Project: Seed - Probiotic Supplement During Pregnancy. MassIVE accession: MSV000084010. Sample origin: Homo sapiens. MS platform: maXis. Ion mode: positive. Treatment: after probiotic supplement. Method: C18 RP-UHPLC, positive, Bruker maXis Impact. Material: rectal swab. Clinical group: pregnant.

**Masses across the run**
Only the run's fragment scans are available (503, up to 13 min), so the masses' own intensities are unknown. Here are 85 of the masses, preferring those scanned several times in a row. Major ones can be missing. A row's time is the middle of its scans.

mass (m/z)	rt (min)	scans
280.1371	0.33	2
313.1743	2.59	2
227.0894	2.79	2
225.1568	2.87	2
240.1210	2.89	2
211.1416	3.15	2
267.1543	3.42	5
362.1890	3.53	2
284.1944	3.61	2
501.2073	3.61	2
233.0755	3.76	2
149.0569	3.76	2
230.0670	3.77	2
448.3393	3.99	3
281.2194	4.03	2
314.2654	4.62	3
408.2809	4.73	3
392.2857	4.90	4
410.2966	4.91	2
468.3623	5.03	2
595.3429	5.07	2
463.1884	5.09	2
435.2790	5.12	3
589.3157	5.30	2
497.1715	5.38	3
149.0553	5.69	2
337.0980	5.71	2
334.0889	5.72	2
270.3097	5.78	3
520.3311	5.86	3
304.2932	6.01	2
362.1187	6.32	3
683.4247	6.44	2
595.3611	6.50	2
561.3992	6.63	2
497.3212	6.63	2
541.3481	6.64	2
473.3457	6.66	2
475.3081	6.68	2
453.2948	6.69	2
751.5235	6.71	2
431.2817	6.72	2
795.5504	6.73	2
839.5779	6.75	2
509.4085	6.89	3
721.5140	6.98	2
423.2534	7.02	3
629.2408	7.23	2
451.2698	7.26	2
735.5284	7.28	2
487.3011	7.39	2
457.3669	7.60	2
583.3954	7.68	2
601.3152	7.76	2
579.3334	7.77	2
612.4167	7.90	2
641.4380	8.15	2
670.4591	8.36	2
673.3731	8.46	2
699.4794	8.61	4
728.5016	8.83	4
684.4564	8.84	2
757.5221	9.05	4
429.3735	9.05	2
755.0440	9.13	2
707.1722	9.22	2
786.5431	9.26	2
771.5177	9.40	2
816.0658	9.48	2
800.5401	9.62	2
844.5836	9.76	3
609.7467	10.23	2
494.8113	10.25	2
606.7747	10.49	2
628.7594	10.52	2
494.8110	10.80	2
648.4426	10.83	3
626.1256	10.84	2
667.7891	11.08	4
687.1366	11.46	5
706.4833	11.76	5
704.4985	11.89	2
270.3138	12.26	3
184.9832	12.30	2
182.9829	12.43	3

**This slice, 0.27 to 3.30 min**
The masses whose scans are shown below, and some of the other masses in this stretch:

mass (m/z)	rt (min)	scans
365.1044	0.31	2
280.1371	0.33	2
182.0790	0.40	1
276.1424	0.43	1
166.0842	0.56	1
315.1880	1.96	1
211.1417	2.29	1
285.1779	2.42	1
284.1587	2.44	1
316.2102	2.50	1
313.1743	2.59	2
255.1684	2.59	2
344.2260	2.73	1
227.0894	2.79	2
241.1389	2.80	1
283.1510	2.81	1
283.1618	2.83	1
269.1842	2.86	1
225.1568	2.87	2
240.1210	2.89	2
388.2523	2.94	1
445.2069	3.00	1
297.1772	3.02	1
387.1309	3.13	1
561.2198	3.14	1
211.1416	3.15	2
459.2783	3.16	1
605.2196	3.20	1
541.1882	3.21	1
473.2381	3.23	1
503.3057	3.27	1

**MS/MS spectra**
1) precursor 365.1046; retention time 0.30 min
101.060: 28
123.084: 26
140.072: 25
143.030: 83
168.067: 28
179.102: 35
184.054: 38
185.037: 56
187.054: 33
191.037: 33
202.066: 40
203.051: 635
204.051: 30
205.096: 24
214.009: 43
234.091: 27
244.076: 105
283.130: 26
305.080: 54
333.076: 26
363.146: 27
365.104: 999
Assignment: Ion C12H22NaO11+, likely [M+Na]+ of C12H22O11; structure open. (p = 0.82).
Peaks: 101.060 = C5H9O2+ | 143.030 = C4H8NaO4+ | 203.051 = C6H12NaO6+ | 365.104 = precursor

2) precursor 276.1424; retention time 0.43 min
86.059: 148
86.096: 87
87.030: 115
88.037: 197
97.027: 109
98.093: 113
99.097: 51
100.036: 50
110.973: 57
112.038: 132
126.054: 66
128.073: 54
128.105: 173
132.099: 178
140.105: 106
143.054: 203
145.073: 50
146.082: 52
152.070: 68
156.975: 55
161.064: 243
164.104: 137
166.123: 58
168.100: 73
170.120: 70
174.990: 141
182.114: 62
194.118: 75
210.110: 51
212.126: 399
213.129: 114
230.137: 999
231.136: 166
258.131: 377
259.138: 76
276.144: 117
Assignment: The ion is C12H22NO6+. This scan alone may not settle the call. (p = 0.96).
Peaks: 86.059 = C4H8NO+ | 86.096 = C5H12N+ | 97.027 = C5H5O2+ | 112.038 = C5H6NO2+ | 126.054 = C6H8NO2+ | 146.082 = C6H12NO3+ | 166.123 = C10H16NO+ | 170.120 = C9H16NO2+ | 194.118 = C11H16NO2+ | 212.126 = C11H18NO3+ (loss of CH2O2 + H2O) | 230.137 = C11H20NO4+ (loss of CH2O2) | 258.131 = C12H20NO5+ (loss of H2O) | 276.144 = precursor
Structure candidates for C12H23NO7 [M+H-H2O]+, most likely first: CC(C)CC(NC(C=O)C(O)C(O)C(O)CO)C(=O)O 0.28 | CC(C)CC(NCC(=O)C(O)C(O)C(O)CO)C(=O)O 0.05 | other 0.67

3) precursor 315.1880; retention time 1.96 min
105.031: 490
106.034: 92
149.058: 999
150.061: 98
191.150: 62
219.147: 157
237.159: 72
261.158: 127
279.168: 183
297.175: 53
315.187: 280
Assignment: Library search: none. Formula: undetermined. Precursor loses 2 H2O to 279.168, 3 H2O to 261.158.

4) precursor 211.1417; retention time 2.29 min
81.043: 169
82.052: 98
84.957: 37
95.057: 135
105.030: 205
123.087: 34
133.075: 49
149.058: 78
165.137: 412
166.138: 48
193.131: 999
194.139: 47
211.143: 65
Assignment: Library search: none. Tentative formulas, best first: C9H20N2NaO2+ 0.16. Precursor loses H2O to 193.131, CH2O2 to 165.137.

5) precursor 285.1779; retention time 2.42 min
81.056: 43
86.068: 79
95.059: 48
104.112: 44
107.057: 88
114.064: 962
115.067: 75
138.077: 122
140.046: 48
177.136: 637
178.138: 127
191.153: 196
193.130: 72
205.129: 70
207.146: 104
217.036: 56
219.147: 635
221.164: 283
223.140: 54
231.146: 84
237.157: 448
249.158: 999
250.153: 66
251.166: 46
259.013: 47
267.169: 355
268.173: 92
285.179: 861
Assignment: Ion C14H25N2O4+, likely [M+H]+ of C14H24N2O4; structure open. (p = 0.89).
Peaks: 95.059 = C5H7N2+ | 138.077 = C4H12NO4+ | 191.153 = C12H19N2+ (loss of C2H6O4) | 221.164 = C13H21N2O+ (loss of CH2O2 + H2O) | 249.158 = C14H21N2O2+ (loss of 2 H2O) | 267.169 = C14H23N2O3+ (loss of H2O) | 285.179 = precursor
Structure candidates for C14H24N2O4 [M+H]+, most likely first: CC(C)(C)CCc1cn2c(n1)C(O)C(O)C(O)C2CO 0.15 | CCCCCCc1cnc(C(O)C(O)C(O)CO)cn1 (in silico) 0.03 | other 0.82

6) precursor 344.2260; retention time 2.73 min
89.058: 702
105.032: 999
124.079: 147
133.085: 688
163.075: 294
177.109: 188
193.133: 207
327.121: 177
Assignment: The ion is C14H34NO8+. This scan alone may not settle the call. Some main peaks are unassigned, so the spectrum may be mixed.

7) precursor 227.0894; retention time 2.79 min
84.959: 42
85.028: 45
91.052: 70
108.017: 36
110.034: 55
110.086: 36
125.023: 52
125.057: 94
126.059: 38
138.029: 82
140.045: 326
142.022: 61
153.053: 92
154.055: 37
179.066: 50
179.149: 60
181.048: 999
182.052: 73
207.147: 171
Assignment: Ion C11H15O5+, likely [M+H]+ of C11H14O5; structure open. This scan alone may not settle the call. (p = 0.89).
Peaks: 85.028 = C4H5O2+ | 125.023 = C6H5O3+ | 181.048 = C9H9O4+ (loss of C2H6O)
Structure candidates for C11H14O5 [M+H]+, most likely first: CCOC(=O)c1cc(OC)c(OC)cc1O (in silico) 0.09 | ethyl 4-hydroxy-3,5-dimethoxybenzoate, CCOC(=O)c1cc(OC)c(O)c(OC)c1 0.06 | other 0.85

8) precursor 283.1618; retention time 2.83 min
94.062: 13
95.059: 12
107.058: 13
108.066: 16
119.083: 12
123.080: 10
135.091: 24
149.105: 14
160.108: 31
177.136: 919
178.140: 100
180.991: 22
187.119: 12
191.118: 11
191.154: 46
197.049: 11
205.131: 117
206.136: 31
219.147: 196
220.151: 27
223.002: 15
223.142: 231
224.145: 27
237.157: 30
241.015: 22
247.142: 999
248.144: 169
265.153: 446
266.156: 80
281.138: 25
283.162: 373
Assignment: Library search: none. Formula: undetermined. Precursor loses H2O to 265.153, 2 H2O to 247.142, C2H4O2 to 223.142, CH2O2 + H2O to 219.147.

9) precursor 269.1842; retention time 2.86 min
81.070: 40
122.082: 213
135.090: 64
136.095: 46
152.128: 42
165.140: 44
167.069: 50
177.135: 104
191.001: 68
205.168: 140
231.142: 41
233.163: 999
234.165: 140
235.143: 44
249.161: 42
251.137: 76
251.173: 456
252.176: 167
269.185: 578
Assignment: Tentative composition C14H25N2O3+. (p = 0.60).
Peaks: 122.082 = C4H12NO3+ | 135.090 = C8H11N2+ | 165.140 = C10H17N2+ | 167.069 = C9H11O3+ | 205.168 = C13H21N2+ (loss of CH2O2 + H2O) | 233.163 = C14H21N2O+ (loss of 2 H2O) | 235.143 = C13H19N2O2+ | 251.173 = C14H23N2O2+ (loss of H2O) | 269.185 = precursor

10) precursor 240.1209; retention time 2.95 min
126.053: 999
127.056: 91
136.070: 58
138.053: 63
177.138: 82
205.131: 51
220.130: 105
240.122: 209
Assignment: Tentative composition C12H18NO4+. This scan alone may not settle the call. (p = 0.69).
Peaks: 126.053 = C6H8NO2+ | 240.122 = precursor

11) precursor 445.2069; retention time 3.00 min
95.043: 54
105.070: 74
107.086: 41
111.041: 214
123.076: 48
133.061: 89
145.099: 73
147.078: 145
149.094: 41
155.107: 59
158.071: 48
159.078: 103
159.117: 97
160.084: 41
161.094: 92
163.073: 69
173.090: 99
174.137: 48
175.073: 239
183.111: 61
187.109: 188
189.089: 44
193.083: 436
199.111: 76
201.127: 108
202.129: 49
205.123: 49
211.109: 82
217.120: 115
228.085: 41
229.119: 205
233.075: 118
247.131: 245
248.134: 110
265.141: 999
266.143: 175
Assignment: The ion is C21H33O10+. This scan alone may not settle the call. Some main peaks are unassigned, so the spectrum may be mixed.

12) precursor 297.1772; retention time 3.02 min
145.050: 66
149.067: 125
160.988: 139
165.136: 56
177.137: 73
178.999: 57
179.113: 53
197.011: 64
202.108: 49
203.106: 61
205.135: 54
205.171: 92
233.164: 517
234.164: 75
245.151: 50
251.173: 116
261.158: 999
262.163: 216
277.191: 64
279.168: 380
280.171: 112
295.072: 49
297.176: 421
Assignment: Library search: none. Tentative formulas, best first: C13H26N2NaO4+ 0.08. Precursor loses H2O to 279.168, 2 H2O to 261.158, CH2O2 to 251.173.

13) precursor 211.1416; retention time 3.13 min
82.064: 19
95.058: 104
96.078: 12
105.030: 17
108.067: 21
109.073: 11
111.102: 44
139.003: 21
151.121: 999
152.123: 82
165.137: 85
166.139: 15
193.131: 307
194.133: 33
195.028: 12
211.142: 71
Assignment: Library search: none. Tentative formulas, best first: C9H20N2NaO2+ 0.17. Precursor loses H2O to 193.131, C2H4O2 to 151.121.

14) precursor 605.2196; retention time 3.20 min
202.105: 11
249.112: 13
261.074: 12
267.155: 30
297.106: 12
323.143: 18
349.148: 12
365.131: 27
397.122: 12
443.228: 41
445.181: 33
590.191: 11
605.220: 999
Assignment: Tentatively Lyoniresinol 9'-glucoside, COc1cc(C2c3c(cc(OC)c(O)c3OC)CC(CO)C2COC2OC(CO)C(O)C(O)C2O)cc(OC)c1O or a related isomer (C28H38O13, [M+Na]+). This scan alone may not settle the call. (p = 0.61).
Peaks: 267.155 = C13H24NaO4+ | 365.131 = C11H25O13+ | 397.122 = C20H22NaO7+ | 605.220 = precursor

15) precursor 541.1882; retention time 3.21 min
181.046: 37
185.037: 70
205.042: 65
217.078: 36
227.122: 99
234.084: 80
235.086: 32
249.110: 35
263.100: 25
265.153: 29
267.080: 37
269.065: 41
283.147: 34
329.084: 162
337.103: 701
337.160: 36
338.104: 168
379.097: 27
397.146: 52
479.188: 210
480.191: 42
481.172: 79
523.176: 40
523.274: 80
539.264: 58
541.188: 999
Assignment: The ion is C23H34NaO13+. This scan alone may not settle the call.

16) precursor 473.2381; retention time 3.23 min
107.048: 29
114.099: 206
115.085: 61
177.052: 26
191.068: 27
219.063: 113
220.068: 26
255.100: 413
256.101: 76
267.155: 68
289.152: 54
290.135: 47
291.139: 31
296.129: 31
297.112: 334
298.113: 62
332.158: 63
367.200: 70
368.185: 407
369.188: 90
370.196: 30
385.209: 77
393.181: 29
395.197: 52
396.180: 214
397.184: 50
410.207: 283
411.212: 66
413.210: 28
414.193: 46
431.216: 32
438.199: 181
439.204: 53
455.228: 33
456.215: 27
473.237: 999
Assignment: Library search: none. Tentative formulas, best first: C22H34N4NaO6+ 0.17. Precursor loses H2O + NH3 to 438.199. Low-mass fragments fit 115.085 C5H11N2O+.

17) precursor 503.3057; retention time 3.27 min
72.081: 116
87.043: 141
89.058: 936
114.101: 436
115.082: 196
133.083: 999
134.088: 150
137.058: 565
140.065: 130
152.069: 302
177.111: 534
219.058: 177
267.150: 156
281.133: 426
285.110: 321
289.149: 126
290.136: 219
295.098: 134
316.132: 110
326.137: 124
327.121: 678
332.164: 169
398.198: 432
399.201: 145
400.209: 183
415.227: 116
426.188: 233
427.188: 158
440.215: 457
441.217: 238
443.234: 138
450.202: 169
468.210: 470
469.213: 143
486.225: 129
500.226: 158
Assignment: The ion is C22H47O12+. This scan alone may not settle the call.

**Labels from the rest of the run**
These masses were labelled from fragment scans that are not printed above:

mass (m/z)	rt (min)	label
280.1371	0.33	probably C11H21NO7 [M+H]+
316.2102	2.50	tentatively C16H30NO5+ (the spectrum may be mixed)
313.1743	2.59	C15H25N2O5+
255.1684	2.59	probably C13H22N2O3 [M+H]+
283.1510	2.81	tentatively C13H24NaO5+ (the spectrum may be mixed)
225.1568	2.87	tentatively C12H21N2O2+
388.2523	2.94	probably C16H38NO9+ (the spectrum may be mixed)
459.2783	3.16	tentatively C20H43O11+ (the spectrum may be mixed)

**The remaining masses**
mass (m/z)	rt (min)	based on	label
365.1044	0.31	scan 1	probably C12H22O11 [M+Na]+
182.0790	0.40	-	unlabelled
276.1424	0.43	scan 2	probably C12H22NO6+
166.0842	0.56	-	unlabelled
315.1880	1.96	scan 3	unlabelled
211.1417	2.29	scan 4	unlabelled
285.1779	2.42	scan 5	probably C14H24N2O4 [M+H]+
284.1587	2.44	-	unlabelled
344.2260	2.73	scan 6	probably C14H34NO8+ (the spectrum may be mixed)
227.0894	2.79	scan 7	probably C11H14O5 [M+H]+
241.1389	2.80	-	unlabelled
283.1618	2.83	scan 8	unlabelled
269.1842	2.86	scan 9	tentatively C14H25N2O3+
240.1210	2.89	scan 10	tentatively C12H18NO4+
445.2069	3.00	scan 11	probably C21H33O10+ (the spectrum may be mixed)
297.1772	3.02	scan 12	unlabelled
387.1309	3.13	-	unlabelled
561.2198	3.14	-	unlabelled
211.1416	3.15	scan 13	unlabelled
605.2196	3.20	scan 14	tentatively Lyoniresinol 9'-glucoside or an isomer, C28H38O13 [M+Na]+
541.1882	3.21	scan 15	probably C23H34NaO13+
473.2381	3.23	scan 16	unlabelled
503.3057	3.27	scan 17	probably C22H47O12+